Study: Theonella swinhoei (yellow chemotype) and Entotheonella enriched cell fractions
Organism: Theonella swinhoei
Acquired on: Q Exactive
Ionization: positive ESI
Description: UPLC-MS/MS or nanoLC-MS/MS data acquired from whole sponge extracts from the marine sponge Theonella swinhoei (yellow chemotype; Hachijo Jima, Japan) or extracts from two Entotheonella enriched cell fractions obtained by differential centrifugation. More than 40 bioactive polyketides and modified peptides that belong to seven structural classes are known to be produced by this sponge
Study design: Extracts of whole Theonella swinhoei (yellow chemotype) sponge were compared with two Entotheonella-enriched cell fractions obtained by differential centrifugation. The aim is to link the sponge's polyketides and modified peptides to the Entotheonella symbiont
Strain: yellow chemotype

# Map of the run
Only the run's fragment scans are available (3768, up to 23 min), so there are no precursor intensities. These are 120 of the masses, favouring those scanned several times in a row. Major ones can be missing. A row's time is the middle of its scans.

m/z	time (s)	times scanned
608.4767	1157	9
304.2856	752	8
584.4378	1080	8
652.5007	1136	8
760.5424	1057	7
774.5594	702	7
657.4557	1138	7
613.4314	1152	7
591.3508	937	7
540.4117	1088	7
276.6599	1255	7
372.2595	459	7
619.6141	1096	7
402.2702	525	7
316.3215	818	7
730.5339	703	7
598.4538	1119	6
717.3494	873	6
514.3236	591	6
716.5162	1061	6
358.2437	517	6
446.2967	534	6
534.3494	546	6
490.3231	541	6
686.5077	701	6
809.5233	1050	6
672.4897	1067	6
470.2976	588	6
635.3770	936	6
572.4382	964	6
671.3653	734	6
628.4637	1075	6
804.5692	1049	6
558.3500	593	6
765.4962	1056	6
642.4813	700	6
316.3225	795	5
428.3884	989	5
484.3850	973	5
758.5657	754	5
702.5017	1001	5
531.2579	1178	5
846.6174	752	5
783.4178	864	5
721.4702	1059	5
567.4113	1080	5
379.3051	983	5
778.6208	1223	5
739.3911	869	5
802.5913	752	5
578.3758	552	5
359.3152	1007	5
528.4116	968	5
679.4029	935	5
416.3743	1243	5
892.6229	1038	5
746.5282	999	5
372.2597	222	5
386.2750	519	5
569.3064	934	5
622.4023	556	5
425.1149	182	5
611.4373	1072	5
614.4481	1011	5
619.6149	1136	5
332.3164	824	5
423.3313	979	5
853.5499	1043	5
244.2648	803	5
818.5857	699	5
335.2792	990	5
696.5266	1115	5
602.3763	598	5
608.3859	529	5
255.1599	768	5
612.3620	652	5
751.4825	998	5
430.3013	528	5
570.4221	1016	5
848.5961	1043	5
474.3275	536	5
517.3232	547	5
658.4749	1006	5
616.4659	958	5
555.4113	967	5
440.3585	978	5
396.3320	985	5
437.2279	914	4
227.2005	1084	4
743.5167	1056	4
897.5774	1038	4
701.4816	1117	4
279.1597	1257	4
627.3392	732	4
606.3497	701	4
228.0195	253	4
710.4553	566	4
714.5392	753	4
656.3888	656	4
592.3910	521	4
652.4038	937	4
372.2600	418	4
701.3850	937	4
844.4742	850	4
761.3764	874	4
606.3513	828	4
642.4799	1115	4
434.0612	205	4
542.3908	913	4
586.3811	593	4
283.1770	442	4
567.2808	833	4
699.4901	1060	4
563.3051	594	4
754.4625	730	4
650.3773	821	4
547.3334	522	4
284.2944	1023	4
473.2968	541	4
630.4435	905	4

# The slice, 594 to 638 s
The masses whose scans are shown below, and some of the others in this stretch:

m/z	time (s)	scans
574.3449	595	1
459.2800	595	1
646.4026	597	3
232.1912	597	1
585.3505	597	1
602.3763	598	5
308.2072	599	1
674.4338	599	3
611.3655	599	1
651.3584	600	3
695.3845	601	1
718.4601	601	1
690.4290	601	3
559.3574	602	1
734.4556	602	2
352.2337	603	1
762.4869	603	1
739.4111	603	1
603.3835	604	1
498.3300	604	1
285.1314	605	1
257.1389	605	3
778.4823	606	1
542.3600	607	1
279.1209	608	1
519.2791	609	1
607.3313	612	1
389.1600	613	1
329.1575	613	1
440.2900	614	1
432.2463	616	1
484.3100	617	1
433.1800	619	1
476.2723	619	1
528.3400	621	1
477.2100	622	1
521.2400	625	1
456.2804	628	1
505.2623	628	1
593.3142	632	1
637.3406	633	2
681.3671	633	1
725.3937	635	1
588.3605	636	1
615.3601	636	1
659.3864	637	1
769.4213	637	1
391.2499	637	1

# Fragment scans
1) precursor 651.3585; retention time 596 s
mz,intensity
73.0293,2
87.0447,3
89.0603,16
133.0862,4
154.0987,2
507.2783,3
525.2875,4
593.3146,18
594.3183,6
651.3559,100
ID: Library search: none. No formula scored well. By mass alone: 89.0603 C4H9O2+, 87.0447 C4H7O2+, 73.0293 C3H5O2+. Often a marker: 89.0603 (polyethylene glycol unit); isomers are possible.

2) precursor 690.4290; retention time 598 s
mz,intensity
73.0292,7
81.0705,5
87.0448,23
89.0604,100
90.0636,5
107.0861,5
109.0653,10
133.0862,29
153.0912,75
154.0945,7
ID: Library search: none. Ranked ion formulas (unconfirmed): C31H64NO15+ 0.44. By mass alone: 109.0653 C7H9O+, 89.0604 C4H9O2+, 87.0448 C4H7O2+, 81.0705 C6H9+, 73.0292 C3H5O2+. Often a marker: 89.0604 (polyethylene glycol unit); isomers are possible.

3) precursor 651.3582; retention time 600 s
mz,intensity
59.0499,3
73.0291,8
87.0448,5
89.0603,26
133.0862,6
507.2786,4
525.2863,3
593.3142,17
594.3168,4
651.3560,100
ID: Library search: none. No formula scored well. By mass alone: 89.0603 C4H9O2+, 87.0448 C4H7O2+, 73.0291 C3H5O2+, 59.0499 C3H7O+. Often a marker: 89.0603 (polyethylene glycol unit); isomers are possible.

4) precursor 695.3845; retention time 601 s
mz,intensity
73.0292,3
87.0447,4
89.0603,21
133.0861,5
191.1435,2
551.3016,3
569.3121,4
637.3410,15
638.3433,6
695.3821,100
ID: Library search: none. No formula scored well. By mass alone: 89.0603 C4H9O2+, 87.0447 C4H7O2+, 73.0292 C3H5O2+. Often a marker: 89.0603 (polyethylene glycol unit); isomers are possible.

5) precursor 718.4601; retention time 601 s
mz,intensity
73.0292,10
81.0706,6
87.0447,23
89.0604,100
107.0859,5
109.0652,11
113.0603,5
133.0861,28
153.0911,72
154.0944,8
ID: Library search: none. Ranked ion formulas (unconfirmed): C33H68NO15+ 0.42. By mass alone: 109.0652 C7H9O+, 89.0604 C4H9O2+, 87.0447 C4H7O2+, 81.0706 C6H9+, 73.0292 C3H5O2+. Often a marker: 89.0604 (polyethylene glycol unit); isomers are possible.

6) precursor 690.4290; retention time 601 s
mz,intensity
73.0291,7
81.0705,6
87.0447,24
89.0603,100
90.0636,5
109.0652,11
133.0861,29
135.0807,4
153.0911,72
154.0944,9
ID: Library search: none. Ranked ion formulas (unconfirmed): C31H64NO15+ 0.39. By mass alone: 109.0652 C7H9O+, 89.0603 C4H9O2+, 87.0447 C4H7O2+, 81.0705 C6H9+, 73.0291 C3H5O2+. Often a marker: 89.0603 (polyethylene glycol unit); isomers are possible.

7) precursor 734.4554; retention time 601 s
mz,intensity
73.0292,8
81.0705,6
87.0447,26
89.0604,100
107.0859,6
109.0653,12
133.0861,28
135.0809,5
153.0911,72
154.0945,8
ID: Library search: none. Ranked ion formulas (unconfirmed): C33H68NO16+ 0.34. By mass alone: 109.0653 C7H9O+, 89.0604 C4H9O2+, 87.0447 C4H7O2+, 81.0705 C6H9+, 73.0292 C3H5O2+. Often a marker: 89.0604 (polyethylene glycol unit); isomers are possible.

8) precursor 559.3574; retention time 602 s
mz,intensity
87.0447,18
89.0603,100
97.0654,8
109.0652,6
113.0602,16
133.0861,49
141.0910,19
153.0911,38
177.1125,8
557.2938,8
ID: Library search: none. No formula scored well. By mass alone: 113.0602 C6H9O2+, 109.0652 C7H9O+, 97.0654 C6H9O+, 89.0603 C4H9O2+, 87.0447 C4H7O2+. Often a marker: 89.0603 (polyethylene glycol unit); isomers are possible.

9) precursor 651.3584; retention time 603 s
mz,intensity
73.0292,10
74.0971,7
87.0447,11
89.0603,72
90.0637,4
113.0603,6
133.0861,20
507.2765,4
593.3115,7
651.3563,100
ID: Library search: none. No formula scored well. By mass alone: 113.0603 C6H9O2+, 89.0603 C4H9O2+, 87.0447 C4H7O2+, 74.0971 C4H12N+, 73.0292 C3H5O2+. Often a marker: 89.0603 (polyethylene glycol unit); isomers are possible.

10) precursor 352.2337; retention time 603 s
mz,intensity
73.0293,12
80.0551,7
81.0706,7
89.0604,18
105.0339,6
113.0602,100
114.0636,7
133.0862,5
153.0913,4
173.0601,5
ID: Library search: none. Ranked ion formulas (unconfirmed): C16H34NO7+ 0.76. If right, neutral C16H30O7, [M+NH4]+. By mass alone: 113.0602 C6H9O2+, 89.0604 C4H9O2+, 81.0706 C6H9+, 73.0293 C3H5O2+. Often a marker: 89.0604 (polyethylene glycol unit); isomers are possible.

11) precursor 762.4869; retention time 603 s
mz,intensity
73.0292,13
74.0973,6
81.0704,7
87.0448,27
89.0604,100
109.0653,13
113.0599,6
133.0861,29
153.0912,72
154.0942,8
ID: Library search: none. No formula scored well. By mass alone: 109.0653 C7H9O+, 89.0604 C4H9O2+, 87.0448 C4H7O2+, 81.0704 C6H9+, 73.0292 C3H5O2+. Often a marker: 89.0604 (polyethylene glycol unit); isomers are possible.

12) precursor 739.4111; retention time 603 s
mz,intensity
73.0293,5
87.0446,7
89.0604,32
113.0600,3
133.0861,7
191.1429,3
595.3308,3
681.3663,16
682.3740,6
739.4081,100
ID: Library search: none. No formula scored well. By mass alone: 89.0604 C4H9O2+, 87.0446 C4H7O2+, 73.0293 C3H5O2+. Often a marker: 89.0604 (polyethylene glycol unit); isomers are possible.

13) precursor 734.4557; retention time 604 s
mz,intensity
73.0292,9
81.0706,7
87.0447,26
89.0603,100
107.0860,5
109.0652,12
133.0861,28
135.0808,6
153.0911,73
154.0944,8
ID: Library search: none. Ranked ion formulas (unconfirmed): C33H68NO16+ 0.30. By mass alone: 109.0652 C7H9O+, 89.0603 C4H9O2+, 87.0447 C4H7O2+, 81.0706 C6H9+, 73.0292 C3H5O2+. Often a marker: 89.0603 (polyethylene glycol unit); isomers are possible.

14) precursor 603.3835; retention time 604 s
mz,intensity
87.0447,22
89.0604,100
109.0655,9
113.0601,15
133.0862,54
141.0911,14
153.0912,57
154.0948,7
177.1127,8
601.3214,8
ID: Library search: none. No formula scored well. By mass alone: 113.0601 C6H9O2+, 109.0655 C7H9O+, 89.0604 C4H9O2+, 87.0447 C4H7O2+. Often a marker: 89.0604 (polyethylene glycol unit); isomers are possible.

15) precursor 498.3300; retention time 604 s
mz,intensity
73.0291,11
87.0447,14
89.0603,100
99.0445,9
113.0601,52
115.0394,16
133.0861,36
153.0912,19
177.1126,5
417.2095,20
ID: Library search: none. No formula scored well. By mass alone: 115.0394 C5H7O3+, 113.0601 C6H9O2+, 89.0603 C4H9O2+, 87.0447 C4H7O2+, 73.0291 C3H5O2+. Often a marker: 89.0603 (polyethylene glycol unit); isomers are possible.

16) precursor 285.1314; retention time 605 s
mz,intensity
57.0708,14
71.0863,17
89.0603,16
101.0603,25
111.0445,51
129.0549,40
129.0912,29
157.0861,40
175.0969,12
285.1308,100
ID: Best ion formula, uncertain: C10H17N6O4+.
Possible structures for C10H16N6O4 [M+H]+ (probability):
  bis(2-azidoethyl) hexanedioate, [N-]=[N+]=NCCOC(=O)CCCCC(=O)OCCN=[N+]=[N-] 38%
  not listed 62%

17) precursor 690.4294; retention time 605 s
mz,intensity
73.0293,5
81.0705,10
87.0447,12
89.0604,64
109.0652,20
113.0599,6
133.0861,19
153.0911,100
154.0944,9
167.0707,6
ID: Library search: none. Ranked ion formulas (unconfirmed): C31H64NO15+ 0.31. By mass alone: 109.0652 C7H9O+, 89.0604 C4H9O2+, 87.0447 C4H7O2+, 81.0705 C6H9+, 73.0293 C3H5O2+. Often a marker: 89.0604 (polyethylene glycol unit); isomers are possible.

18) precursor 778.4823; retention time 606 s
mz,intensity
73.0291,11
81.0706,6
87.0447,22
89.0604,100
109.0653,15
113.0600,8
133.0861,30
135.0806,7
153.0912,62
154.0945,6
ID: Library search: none. No formula scored well. By mass alone: 109.0653 C7H9O+, 89.0604 C4H9O2+, 87.0447 C4H7O2+, 81.0706 C6H9+, 73.0291 C3H5O2+. Often a marker: 89.0604 (polyethylene glycol unit); isomers are possible.

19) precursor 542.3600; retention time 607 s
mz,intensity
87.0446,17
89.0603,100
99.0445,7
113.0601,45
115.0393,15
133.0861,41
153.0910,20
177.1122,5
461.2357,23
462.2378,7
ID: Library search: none. Ranked ion formulas (unconfirmed): C29H53NO6P+ 0.26. By mass alone: 115.0393 C5H7O3+, 113.0601 C6H9O2+, 99.0445 C5H7O2+, 89.0603 C4H9O2+, 87.0446 C4H7O2+. Often a marker: 89.0603 (polyethylene glycol unit); isomers are possible.

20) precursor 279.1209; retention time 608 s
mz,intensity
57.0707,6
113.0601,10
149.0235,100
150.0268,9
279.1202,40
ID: Likely formula C13H20O5 ([M+Na]+, ion C13H20NaO5+). This ion alone may not settle the call.

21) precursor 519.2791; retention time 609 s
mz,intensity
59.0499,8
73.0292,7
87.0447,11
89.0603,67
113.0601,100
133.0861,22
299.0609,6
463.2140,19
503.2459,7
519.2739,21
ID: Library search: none. No formula scored well. By mass alone: 113.0601 C6H9O2+, 89.0603 C4H9O2+, 87.0447 C4H7O2+, 73.0292 C3H5O2+, 59.0499 C3H7O+. Often a marker: 89.0603 (polyethylene glycol unit); isomers are possible.

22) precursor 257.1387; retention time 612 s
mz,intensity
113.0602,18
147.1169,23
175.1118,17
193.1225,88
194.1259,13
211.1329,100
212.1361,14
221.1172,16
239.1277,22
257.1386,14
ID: Elutes with scan 20, and together they fit one molecule, C13H20O5, as [M+Na]+ there and [M+H]+ here. The ion is then C13H21O5+.

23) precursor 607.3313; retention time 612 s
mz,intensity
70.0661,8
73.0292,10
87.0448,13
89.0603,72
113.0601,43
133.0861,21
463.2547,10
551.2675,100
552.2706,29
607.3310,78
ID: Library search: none. No formula scored well. By mass alone: 113.0601 C6H9O2+, 89.0603 C4H9O2+, 87.0448 C4H7O2+, 73.0292 C3H5O2+, 70.0661 C4H8N+. Often a marker: 89.0603 (polyethylene glycol unit); isomers are possible.

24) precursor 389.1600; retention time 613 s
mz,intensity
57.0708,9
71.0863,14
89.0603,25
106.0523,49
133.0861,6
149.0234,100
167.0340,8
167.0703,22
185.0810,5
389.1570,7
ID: Best ion formula, uncertain: C21H25O7+.

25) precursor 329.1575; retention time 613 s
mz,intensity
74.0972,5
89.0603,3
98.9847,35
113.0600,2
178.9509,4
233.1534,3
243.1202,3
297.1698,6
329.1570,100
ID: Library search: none. No formula scored well. By mass alone: 89.0603 C4H9O2+, 74.0972 C4H12N+.

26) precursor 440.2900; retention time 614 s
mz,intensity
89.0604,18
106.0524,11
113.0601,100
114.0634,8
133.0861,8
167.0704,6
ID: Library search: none. No formula scored well. By mass alone: 113.0601 C6H9O2+, 89.0604 C4H9O2+. Often a marker: 89.0604 (polyethylene glycol unit); isomers are possible.

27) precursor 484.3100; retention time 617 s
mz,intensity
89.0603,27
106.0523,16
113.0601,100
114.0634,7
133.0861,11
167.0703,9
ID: Tentatively C=C(C)C(=O)OCCOCCOCCOCCOCCOCCOCCOCCOCC or a related isomer (C22H42O10, [M+NH4]+).
Possible structures for C22H42O10 [M+NH4]+ (probability):
  C=C(C)C(=O)OCCOCCOCCOCCOCCOCCOCCOCCOCC 44%
  CCOC(=O)CCOCCOCCOCCOCCOCCOCCC(=O)OC(C)(C)C 6%
  not listed 50%

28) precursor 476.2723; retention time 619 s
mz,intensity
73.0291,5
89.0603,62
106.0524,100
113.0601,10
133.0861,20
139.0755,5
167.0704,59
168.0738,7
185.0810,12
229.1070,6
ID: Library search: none. No formula scored well. By mass alone: 113.0601 C6H9O2+, 89.0603 C4H9O2+, 73.0291 C3H5O2+. Often a marker: 89.0603 (polyethylene glycol unit); isomers are possible.

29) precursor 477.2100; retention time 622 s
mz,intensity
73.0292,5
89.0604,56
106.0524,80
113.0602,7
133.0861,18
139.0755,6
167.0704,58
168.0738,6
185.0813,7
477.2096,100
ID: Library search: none. Ranked ion formulas (unconfirmed): C20H33N2O11+ 0.11. By mass alone: 113.0602 C6H9O2+, 89.0604 C4H9O2+, 73.0292 C3H5O2+. Often a marker: 89.0604 (polyethylene glycol unit); isomers are possible.

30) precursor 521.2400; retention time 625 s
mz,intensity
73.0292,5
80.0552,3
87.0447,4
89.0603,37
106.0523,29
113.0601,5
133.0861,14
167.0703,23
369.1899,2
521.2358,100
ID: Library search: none. No formula scored well. By mass alone: 113.0601 C6H9O2+, 89.0603 C4H9O2+, 87.0447 C4H7O2+, 73.0292 C3H5O2+. Often a marker: 89.0603 (polyethylene glycol unit); isomers are possible.

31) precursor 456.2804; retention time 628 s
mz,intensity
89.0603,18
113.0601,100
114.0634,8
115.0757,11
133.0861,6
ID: Tentatively C=C(C)C(=O)OCCOCCOCCOCCOCCOCCOCCOCCO or a related isomer (C20H38O10, [M+NH4]+).
Possible structures for C20H38O10 [M+NH4]+ (probability):
  C=C(C)C(=O)OCCOCCOCCOCCOCCOCCOCCOCCO 37%
  C#COCCOCCOCCOCCOCCOCCOCCOCCOCCO 4%
  not listed 59%

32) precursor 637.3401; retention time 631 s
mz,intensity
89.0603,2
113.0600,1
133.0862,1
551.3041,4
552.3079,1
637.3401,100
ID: Best ion formula, uncertain: C28H54NaO14+. This ion alone may not settle the call.

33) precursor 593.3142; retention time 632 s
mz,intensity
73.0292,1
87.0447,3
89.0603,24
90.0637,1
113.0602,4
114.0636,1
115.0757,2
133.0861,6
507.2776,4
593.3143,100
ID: Tentatively C=C(C)C(=O)OCCOCCOCCOCCOCCOCCOCCOCCOCCOCCOCCO (C26H50O13, [M+Na]+). This ion alone may not settle the call.

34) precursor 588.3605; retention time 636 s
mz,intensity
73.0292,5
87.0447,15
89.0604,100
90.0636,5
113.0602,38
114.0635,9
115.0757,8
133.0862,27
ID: Comes out with scan 33, and the two masses fit one molecule, C26H50O13, as [M+Na]+ there and [M+NH4]+ here. Tentatively C=C(C)C(=O)OCCOCCOCCOCCOCCOCCOCCOCCOCCOCCOCCO (C26H50O13, [M+NH4]+).
Possible structures for C26H50O13 [M+NH4]+ (probability):
  C=C(C)C(=O)OCCOCCOCCOCCOCCOCCOCCOCCOCCOCCOCCO 66%
  not listed 34%

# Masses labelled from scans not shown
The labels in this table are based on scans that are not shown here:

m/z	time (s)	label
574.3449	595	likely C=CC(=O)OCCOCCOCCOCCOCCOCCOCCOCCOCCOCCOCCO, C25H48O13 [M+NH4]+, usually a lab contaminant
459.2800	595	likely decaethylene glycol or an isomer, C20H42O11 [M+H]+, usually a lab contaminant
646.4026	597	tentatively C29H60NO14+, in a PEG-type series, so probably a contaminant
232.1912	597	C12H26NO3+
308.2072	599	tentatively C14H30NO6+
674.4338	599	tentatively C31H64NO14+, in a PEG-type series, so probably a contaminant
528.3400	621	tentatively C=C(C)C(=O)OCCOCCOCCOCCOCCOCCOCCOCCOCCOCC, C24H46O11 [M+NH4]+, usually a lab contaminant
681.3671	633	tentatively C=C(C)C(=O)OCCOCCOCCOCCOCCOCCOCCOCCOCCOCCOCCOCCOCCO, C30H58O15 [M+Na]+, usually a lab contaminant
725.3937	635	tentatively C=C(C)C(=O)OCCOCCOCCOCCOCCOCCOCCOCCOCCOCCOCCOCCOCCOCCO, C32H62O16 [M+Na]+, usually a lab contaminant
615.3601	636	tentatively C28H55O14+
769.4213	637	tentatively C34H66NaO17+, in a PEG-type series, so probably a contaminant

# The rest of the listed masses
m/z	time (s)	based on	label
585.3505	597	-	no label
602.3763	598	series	likely a PEG-type polymer or detergent, in a series with steps of C2H4O
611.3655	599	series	likely a PEG-type polymer or detergent, in a series with steps of C2H4O
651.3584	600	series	likely a PEG-type polymer or detergent, in a series with steps of C2H4O
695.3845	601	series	likely a PEG-type polymer or detergent, in a series with steps of C2H4O
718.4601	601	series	likely a PEG-type polymer or detergent, in a series with steps of C2H4O
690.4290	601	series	likely a PEG-type polymer or detergent, in a series with steps of C2H4O
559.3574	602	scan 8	no label
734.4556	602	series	likely a PEG-type polymer or detergent, in a series with steps of C2H4O
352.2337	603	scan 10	no label
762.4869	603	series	likely a PEG-type polymer or detergent, in a series with steps of C2H4O
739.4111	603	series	likely a PEG-type polymer or detergent, in a series with steps of C2H4O
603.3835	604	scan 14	no label
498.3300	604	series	likely a PEG-type polymer or detergent, in a series with steps of C2H4O
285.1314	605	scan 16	tentatively C10H17N6O4+
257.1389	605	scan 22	probably C13H20O5 [M+H]+
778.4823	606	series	likely a PEG-type polymer or detergent, in a series with steps of C2H4O
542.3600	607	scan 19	no label
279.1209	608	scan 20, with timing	probably [M+Na]+ of the molecule that gives 257.1389 (C13H20O5)
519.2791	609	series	likely a PEG-type polymer or detergent, in a series with steps of C2H4O
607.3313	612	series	likely a PEG-type polymer or detergent, in a series with steps of C2H4O
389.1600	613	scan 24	tentatively C21H25O7+
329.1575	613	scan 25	no label
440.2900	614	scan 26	no label
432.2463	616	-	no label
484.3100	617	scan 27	tentatively C=C(C)C(=O)OCCOCCOCCOCCOCCOCCOCCOCCOCC or an isomer, C22H42O10 [M+NH4]+, usually a lab contaminant
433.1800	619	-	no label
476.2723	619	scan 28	no label
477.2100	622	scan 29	no label
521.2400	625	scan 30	no label
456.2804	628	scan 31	tentatively C=C(C)C(=O)OCCOCCOCCOCCOCCOCCOCCOCCO or an isomer, C20H38O10 [M+NH4]+, usually a lab contaminant
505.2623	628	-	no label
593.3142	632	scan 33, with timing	probably [M+Na]+ of the molecule that gives 588.3605 (C26H50O13), usually a lab contaminant
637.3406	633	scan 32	tentatively C28H54NaO14+, in a PEG-type series, so probably a contaminant
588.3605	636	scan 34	tentatively C=C(C)C(=O)OCCOCCOCCOCCOCCOCCOCCOCCOCCOCCOCCO, C26H50O13 [M+NH4]+, usually a lab contaminant
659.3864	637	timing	probably [M+H]+ of the molecule that gives 681.3671 (C30H58O15), usually a lab contaminant
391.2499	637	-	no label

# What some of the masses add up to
- At 605 s, 2 masses probably come from one molecule, C13H20O5: 257.1389 [M+H]+ and 279.1209 [M+Na]+.
- At 633 s, 2 masses probably come from one molecule, tentatively C=C(C)C(=O)OCCOCCOCCOCCOCCOCCOCCOCCOCCOCCOCCOCCOCCO (C30H58O15), usually a lab contaminant: 681.3671 [M+Na]+ and 659.3864 [M+H]+.
- At 636 s, 2 masses probably come from one molecule, tentatively C=C(C)C(=O)OCCOCCOCCOCCOCCOCCOCCOCCOCCOCCOCCO (C26H50O13), usually a lab contaminant: 588.3605 [M+NH4]+ and 593.3142 [M+Na]+.